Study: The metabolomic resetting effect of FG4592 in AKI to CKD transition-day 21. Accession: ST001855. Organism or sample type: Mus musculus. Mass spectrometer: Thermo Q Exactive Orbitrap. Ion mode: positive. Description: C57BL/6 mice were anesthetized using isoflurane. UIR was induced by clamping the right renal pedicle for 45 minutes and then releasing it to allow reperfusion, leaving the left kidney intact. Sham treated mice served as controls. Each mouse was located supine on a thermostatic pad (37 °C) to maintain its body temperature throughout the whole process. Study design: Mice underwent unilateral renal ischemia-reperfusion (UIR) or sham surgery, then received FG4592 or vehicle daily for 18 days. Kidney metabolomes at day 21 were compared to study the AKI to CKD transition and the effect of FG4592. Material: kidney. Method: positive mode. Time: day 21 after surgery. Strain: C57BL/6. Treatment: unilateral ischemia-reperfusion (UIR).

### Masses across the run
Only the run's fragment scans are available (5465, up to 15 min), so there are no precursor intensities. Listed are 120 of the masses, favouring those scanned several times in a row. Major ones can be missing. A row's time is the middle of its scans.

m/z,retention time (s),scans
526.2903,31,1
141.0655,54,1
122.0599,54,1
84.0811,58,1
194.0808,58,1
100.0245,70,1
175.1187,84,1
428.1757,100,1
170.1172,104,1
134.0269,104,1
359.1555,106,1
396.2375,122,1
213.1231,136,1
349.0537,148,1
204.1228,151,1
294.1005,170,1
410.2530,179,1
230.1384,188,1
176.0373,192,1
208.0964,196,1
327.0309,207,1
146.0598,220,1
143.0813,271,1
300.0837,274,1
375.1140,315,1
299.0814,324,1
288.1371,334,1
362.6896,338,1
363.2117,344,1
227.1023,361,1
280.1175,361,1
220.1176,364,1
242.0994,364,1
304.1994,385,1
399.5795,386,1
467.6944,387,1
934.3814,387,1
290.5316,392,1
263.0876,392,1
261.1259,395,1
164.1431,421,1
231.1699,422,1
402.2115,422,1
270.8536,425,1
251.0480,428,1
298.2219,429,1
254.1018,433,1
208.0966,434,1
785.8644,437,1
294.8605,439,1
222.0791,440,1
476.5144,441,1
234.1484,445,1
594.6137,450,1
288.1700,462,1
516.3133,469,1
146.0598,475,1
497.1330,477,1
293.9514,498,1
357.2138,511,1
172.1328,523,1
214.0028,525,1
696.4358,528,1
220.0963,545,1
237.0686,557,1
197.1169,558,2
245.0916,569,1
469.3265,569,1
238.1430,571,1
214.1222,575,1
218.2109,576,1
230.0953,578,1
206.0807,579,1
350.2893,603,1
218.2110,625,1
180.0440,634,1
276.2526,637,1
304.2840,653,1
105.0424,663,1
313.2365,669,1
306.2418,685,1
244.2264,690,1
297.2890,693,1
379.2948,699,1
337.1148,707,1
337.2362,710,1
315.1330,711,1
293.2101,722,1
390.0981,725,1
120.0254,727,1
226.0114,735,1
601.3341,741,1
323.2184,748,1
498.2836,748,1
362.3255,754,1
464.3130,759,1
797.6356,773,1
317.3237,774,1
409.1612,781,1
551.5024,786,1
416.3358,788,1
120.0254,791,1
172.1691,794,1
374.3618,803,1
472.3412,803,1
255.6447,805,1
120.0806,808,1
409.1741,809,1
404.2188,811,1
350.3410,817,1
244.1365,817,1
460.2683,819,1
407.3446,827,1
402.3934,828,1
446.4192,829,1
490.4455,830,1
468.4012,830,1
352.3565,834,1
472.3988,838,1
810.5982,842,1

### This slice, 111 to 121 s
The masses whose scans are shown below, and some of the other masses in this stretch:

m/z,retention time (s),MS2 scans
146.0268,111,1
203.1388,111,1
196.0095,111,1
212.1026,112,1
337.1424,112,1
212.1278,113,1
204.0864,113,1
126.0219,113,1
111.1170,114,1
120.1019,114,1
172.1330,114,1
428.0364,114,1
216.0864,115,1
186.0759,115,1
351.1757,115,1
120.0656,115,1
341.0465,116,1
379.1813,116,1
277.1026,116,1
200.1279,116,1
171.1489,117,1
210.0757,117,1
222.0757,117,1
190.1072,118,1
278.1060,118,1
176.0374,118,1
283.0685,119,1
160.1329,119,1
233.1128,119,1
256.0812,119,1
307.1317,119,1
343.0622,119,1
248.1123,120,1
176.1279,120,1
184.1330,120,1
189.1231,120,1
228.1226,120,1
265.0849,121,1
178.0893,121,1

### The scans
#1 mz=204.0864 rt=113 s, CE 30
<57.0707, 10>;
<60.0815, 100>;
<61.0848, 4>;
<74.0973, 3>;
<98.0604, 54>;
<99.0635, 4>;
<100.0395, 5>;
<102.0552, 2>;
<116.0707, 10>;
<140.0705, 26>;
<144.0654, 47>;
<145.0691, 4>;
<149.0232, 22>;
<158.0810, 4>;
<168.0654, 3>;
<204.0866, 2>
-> Assigned ions: 144.0654 C6H10NO3+, 140.0705 C7H10NO2+, 116.0707 C5H10NO2+, 98.0604 C5H8NO+, 60.0815 C3H10N+, 57.0707 C4H9+. C8H14NO5+; most likely C8H13NO5 as [M+H]+. No structure assigned. Likely class: Carboxylic acids and derivatives.
Chance of each structure for C8H13NO5 [M+H]+:
N2-Acetyl-aminoadipate, CC(=O)NC(CCCC(=O)O)C(=O)O 10%
something else 90%

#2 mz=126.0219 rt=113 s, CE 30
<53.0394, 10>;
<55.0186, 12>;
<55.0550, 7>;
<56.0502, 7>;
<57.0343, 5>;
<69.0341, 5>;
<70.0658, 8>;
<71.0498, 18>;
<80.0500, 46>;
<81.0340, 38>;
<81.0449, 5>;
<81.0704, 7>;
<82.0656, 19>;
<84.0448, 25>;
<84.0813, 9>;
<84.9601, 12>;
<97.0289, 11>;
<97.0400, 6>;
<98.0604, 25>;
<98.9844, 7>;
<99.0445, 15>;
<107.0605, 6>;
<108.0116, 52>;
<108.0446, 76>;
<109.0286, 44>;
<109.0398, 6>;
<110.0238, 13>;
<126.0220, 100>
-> Ion formula probably C2H8NO3S+. Much of the strong signal is not assigned to this ion. The spectrum may be mixed.

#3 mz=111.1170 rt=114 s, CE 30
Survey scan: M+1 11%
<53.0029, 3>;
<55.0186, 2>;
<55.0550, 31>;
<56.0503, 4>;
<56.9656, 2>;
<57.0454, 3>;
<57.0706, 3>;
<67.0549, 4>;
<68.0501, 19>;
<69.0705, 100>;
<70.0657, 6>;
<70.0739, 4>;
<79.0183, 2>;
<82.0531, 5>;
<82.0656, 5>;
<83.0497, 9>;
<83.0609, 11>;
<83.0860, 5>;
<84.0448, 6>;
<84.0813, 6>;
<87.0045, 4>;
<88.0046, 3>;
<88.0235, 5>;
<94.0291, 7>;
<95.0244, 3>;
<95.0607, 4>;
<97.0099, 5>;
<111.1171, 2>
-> Assigned ions: 83.0860 C6H11+, 69.0705 C5H9+, 67.0549 C5H7+, 55.0550 C4H7+. The ion is C8H15+.

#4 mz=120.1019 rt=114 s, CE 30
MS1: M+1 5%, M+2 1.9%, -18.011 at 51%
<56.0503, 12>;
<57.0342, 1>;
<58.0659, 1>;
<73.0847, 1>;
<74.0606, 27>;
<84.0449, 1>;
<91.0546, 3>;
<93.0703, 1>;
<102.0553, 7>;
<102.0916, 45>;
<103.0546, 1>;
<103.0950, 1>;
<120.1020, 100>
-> Fragments: 102.0916 C5H12NO+, 74.0606 C3H8NO+, 56.0503 C3H6N+. The ion is C5H14NO2+.

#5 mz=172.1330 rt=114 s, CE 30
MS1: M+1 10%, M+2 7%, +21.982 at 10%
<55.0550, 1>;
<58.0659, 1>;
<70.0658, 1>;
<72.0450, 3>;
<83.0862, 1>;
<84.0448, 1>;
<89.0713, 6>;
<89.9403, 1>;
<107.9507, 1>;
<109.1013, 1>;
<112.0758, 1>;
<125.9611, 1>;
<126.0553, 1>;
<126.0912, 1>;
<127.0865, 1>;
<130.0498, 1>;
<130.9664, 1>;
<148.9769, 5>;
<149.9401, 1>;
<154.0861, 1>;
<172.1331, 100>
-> Fragment formulas: 112.0758 C6H10NO+, 72.0450 C3H6NO+. C9H18NO2+; most likely C9H17NO2 as [M+H]+. No structure assigned.

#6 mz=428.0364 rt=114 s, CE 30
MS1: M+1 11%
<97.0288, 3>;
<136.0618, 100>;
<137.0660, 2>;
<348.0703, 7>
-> Peaks explained: 348.0703 C10H15N5O7P+, 136.0618 C5H6N5+. Tentatively Adenosine 5'-diphosphate, Nc1ncnc2c1ncn2C1OC(COP(=O)(O)OP(=O)(O)O)C(O)C1O (C10H15N5O10P2, [M+H]+). Likely class: Purine nucleotides.
Chance of each structure for C10H15N5O10P2 [M+H]+:
Adenosine 5'-diphosphate, Nc1ncnc2c1ncn2C1OC(COP(=O)(O)OP(=O)(O)O)C(O)C1O 69%
Adenosine 3',5'-diphosphate, Nc1ncnc2c1ncn2C1OC(COP(=O)(O)O)C(OP(=O)(O)O)C1O 5%
something else 26%

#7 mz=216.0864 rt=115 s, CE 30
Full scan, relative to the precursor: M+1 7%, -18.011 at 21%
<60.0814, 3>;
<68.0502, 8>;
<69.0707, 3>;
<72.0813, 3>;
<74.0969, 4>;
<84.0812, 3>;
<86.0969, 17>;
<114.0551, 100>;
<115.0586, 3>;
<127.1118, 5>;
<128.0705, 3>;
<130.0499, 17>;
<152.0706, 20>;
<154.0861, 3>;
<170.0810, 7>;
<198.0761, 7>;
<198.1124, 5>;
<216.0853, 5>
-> Fragments: 152.0706 C8H10NO2+, 130.0499 C5H8NO3+, 114.0551 C5H8NO2+, 86.0969 C5H12N+. C9H14NO5+; most likely C9H13NO5 as [M+H]+. No structure assigned. Likely class: Carboxylic acids and derivatives.

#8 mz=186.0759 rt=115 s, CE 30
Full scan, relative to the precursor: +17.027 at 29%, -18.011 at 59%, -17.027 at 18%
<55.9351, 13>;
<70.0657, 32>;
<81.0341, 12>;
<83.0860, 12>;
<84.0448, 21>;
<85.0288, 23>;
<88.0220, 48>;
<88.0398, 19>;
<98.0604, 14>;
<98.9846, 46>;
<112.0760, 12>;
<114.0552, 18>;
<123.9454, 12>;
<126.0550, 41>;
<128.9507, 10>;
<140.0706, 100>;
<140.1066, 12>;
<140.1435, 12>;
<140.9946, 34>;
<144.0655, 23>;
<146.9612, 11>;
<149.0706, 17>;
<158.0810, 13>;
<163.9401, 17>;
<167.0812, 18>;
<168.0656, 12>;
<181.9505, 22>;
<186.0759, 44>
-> Fragment formulas: 140.0706 C7H10NO2+, 126.0550 C6H8NO2+. The ion is C8H12NO4+.

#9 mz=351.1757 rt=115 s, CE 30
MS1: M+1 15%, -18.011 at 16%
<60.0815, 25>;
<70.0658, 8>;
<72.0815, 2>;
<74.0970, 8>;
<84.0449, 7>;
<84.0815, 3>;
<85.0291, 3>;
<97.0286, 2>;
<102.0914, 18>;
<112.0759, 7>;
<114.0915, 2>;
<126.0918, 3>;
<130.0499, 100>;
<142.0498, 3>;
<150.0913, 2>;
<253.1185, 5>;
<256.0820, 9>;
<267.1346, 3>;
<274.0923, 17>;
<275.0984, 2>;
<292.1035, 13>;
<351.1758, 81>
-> Fragments: 130.0499 C5H8NO3+, 60.0815 C3H10N+. Ion formula probably C14H27N2O8+.

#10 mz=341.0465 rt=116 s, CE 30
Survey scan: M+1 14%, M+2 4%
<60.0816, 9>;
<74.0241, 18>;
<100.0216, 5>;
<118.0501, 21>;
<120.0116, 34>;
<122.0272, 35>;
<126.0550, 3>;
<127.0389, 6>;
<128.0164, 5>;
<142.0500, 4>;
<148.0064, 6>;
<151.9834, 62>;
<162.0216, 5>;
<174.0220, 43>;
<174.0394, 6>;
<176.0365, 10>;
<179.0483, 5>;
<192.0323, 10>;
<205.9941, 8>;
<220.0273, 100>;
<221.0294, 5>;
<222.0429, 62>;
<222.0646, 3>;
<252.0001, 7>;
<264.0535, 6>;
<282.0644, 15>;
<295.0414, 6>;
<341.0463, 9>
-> Assigned ions: 222.0429 C7H12NO5S+, 220.0273 C7H10NO5S+, 174.0220 C6H8NO3S+, 122.0272 C3H8NO2S+. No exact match. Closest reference: a known compound, CC(NC(CSSCC(N)C(=O)O)C(=O)O)C(=O)O ([M+H]+ 313.0523), shifted by +27.9949 (+CO). (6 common, 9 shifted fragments) Formula C10H16N2O7S2, [M+H]+. Treat the relationship as a lead only.

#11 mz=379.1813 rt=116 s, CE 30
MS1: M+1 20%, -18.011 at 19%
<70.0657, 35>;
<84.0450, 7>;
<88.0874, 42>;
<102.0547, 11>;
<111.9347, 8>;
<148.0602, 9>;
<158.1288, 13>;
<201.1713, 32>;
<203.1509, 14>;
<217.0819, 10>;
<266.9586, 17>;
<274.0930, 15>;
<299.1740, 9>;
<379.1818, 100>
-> Ion formula probably C14H27N4O8+. Another ion of the same compound would help confirm this.

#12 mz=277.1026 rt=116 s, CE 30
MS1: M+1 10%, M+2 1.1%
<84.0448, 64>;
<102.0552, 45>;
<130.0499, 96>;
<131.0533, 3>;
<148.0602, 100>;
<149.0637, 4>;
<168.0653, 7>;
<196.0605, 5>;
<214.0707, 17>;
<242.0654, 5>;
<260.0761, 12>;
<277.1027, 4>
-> Assigned ions: 148.0602 C5H10NO4+, 130.0499 C5H8NO3+, 102.0552 C4H8NO2+, 84.0448 C4H6NO+. [M+H]+, C10H16N2O7, NC(CCC(=O)NC(CCC(=O)O)C(=O)O)C(=O)O, .gamma.-Glutamyl-L-glutamic Acid [level 2] Stereochemistry is not determined.

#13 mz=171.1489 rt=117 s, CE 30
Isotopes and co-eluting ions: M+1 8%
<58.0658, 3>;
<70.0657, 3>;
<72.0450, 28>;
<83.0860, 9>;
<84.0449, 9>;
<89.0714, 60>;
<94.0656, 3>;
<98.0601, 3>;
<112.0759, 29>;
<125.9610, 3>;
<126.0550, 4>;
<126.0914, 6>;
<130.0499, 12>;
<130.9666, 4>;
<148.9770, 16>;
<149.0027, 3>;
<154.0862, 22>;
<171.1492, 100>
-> Assigned ions: 126.0914 C7H12NO+, 112.0759 C6H10NO+, 89.0714 C3H9N2O+, 84.0449 C4H6NO+, 83.0860 C6H11+, 72.0450 C3H6NO+. The ion is C9H19N2O+.

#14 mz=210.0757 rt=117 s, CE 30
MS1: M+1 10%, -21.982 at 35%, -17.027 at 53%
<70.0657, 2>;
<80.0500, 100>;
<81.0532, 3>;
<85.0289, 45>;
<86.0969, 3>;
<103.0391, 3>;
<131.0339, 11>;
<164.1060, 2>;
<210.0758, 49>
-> Peaks explained: 85.0289 C4H5O2+, 80.0500 C5H6N+. The ion is C10H12NO4+.

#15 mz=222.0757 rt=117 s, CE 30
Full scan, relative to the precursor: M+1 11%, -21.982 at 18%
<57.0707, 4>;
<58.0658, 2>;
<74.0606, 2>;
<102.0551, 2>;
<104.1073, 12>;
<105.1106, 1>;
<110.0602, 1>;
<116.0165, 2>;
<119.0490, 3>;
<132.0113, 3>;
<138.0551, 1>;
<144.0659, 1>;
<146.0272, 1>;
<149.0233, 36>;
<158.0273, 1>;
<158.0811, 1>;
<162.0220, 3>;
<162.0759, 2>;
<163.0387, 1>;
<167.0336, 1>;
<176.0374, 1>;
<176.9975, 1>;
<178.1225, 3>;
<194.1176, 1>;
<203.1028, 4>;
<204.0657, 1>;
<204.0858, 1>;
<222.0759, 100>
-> Peaks explained: 149.0233 C8H5O3+, 119.0490 C8H7O+, 74.0606 C3H8NO+, 58.0658 C3H8N+. Ion formula probably C11H12NO4+.

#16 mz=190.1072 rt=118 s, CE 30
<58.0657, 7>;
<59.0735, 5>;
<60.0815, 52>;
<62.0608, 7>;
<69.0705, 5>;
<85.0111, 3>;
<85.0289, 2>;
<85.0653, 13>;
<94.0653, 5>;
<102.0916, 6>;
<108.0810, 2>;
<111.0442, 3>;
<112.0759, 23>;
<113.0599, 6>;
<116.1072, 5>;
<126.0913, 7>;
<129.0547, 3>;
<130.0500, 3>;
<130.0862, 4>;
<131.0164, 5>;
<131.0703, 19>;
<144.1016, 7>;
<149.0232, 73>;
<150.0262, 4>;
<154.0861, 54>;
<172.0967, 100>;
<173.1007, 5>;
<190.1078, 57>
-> Assigned product ions: 172.0967 C8H14NO3+, 154.0861 C8H12NO2+, 112.0759 C6H10NO+, 60.0815 C3H10N+. The ion is C8H16NO4+.

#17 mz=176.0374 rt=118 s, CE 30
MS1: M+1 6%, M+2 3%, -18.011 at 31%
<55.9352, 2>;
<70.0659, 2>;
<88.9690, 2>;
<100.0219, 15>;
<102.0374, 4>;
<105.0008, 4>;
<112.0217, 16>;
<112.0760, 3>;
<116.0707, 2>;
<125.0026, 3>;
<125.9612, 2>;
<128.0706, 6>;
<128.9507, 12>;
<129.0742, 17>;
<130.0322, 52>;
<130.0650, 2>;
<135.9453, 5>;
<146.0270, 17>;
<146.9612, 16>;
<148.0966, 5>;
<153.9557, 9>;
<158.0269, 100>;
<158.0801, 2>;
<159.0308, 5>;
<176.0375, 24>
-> Assigned product ions: 158.0269 C6H8NO2S+, 146.0270 C5H8NO2S+, 130.0322 C5H8NOS+. Ion formula probably C6H10NO3S+.
Chance of each structure for C6H9NO3S [M+H]+:
O=C(O)C1CSC(CCO)=N1 22%
something else 78%

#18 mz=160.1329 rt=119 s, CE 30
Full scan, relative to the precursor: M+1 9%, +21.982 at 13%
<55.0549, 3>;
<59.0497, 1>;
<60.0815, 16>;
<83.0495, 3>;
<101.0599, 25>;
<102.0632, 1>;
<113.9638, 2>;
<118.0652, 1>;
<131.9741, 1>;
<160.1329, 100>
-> Peaks explained: 101.0599 C5H9O2+, 83.0495 C5H7O+, 60.0815 C3H10N+, 55.0549 C4H7+. The ion is C8H18NO2+.

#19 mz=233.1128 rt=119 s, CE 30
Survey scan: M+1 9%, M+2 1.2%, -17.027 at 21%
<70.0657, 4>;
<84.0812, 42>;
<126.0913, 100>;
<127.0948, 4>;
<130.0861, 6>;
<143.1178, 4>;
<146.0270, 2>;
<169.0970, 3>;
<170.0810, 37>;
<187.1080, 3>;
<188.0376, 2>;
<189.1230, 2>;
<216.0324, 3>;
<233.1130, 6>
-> Assigned product ions: 170.0810 C8H12NO3+, 126.0913 C7H12NO+, 84.0812 C5H10N+. C9H17N2O5+; most likely C9H16N2O5 as [M+H]+. No structure assigned. Likely class: Carboxylic acids and derivatives.
Chance of each structure for C9H16N2O5 [M+H]+:
2-amino-6-[(2-carboxyacetyl)amino]hexanoic acid, NC(CCCCNC(=O)CC(=O)O)C(=O)O 24%
something else 76%

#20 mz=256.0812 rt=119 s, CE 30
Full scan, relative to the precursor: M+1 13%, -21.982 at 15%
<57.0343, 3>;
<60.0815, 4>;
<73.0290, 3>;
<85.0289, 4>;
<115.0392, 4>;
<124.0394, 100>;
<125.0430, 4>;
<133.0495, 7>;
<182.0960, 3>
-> Likely ribosylnicotinic acid, O=C([O-])c1ccc[n+](C2OC(CO)C(O)C2O)c1 (C11H14NO6, [M]+). Likely class: Organooxygen compounds.
Chance of each structure for C11H13NO6 [M]+:
ribosylnicotinic acid, O=C([O-])c1ccc[n+](C2OC(CO)C(O)C2O)c1 82%
something else 18%

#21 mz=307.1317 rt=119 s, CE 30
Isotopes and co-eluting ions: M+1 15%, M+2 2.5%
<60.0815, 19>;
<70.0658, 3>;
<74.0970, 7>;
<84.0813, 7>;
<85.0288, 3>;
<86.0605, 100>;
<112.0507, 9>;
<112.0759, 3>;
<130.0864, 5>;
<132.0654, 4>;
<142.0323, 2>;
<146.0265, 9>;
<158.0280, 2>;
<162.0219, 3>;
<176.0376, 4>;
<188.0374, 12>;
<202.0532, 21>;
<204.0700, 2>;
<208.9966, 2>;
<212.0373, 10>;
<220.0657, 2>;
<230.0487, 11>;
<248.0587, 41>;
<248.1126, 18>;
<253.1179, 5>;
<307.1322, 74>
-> Assigned ions: 248.0587 C9H14NO5S+, 202.0532 C8H12NO3S+, 86.0605 C4H8NO+. Ion formula probably C12H23N2O5S+.

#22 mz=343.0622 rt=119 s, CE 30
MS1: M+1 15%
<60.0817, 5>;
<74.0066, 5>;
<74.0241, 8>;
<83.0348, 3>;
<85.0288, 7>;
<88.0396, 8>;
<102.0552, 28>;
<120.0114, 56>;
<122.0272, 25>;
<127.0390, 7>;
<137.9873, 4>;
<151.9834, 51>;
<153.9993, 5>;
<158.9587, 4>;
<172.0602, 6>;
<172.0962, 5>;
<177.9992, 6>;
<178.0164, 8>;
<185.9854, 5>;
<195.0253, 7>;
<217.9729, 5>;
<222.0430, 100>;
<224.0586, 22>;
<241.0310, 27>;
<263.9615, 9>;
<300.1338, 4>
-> Tentative formulas, best first: C10H19N2O7S2+, score 0.57. If right, neutral C10H18N2O7S2, [M+H]+. Assuming C10H19N2O7S2+: assigned product ions: 241.0310 C6H13N2O4S2+, 224.0586 C7H14NO5S+, 222.0430 C7H12NO5S+, 122.0272 C3H8NO2S+, 120.0114 C3H6NO2S+, 102.0552 C4H8NO2+.

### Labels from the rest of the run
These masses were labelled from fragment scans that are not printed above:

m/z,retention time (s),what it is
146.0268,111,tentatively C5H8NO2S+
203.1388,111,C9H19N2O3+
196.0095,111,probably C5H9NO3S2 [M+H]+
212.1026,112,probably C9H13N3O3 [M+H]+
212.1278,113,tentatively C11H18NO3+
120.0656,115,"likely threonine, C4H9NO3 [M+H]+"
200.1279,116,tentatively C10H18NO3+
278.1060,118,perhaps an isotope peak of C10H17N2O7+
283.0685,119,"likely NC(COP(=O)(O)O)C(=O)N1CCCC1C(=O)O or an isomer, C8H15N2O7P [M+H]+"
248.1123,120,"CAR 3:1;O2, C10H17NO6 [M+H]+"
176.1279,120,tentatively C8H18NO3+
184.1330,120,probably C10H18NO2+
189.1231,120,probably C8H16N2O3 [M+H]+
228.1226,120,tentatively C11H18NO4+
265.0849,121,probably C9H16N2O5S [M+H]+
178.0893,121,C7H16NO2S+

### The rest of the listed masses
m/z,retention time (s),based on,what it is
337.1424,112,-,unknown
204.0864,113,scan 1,probably C8H13NO5 [M+H]+
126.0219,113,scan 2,tentatively C2H8NO3S+ (the spectrum may be mixed)
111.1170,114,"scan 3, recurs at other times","C8H15+ (perhaps background, or a peak's tail)"
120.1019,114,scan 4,C5H14NO2+
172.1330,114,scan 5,probably C9H17NO2 [M+H]+
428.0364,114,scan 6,"tentatively Adenosine 5'-diphosphate, C10H15N5O10P2 [M+H]+"
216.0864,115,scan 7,probably C9H13NO5 [M+H]+
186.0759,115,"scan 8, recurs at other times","C8H12NO4+ (perhaps background, or a peak's tail)"
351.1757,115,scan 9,tentatively C14H27N2O8+
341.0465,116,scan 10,probably C10H16N2O7S2 [M+H]+
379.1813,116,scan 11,tentatively C14H27N4O8+
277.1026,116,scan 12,"putatively .gamma.-Glutamyl-L-glutamic Acid, C10H16N2O7 [M+H]+"
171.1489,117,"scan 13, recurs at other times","C9H19N2O+ (perhaps background, or a peak's tail)"
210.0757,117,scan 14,C10H12NO4+
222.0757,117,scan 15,tentatively C11H12NO4+
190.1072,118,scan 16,C8H16NO4+
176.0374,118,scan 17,tentatively C6H10NO3S+
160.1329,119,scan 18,C8H18NO2+
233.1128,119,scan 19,probably C9H16N2O5 [M+H]+
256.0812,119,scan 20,"likely ribosylnicotinic acid, C11H14NO6 [M]+"
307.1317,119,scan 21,tentatively C12H23N2O5S+
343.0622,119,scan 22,unknown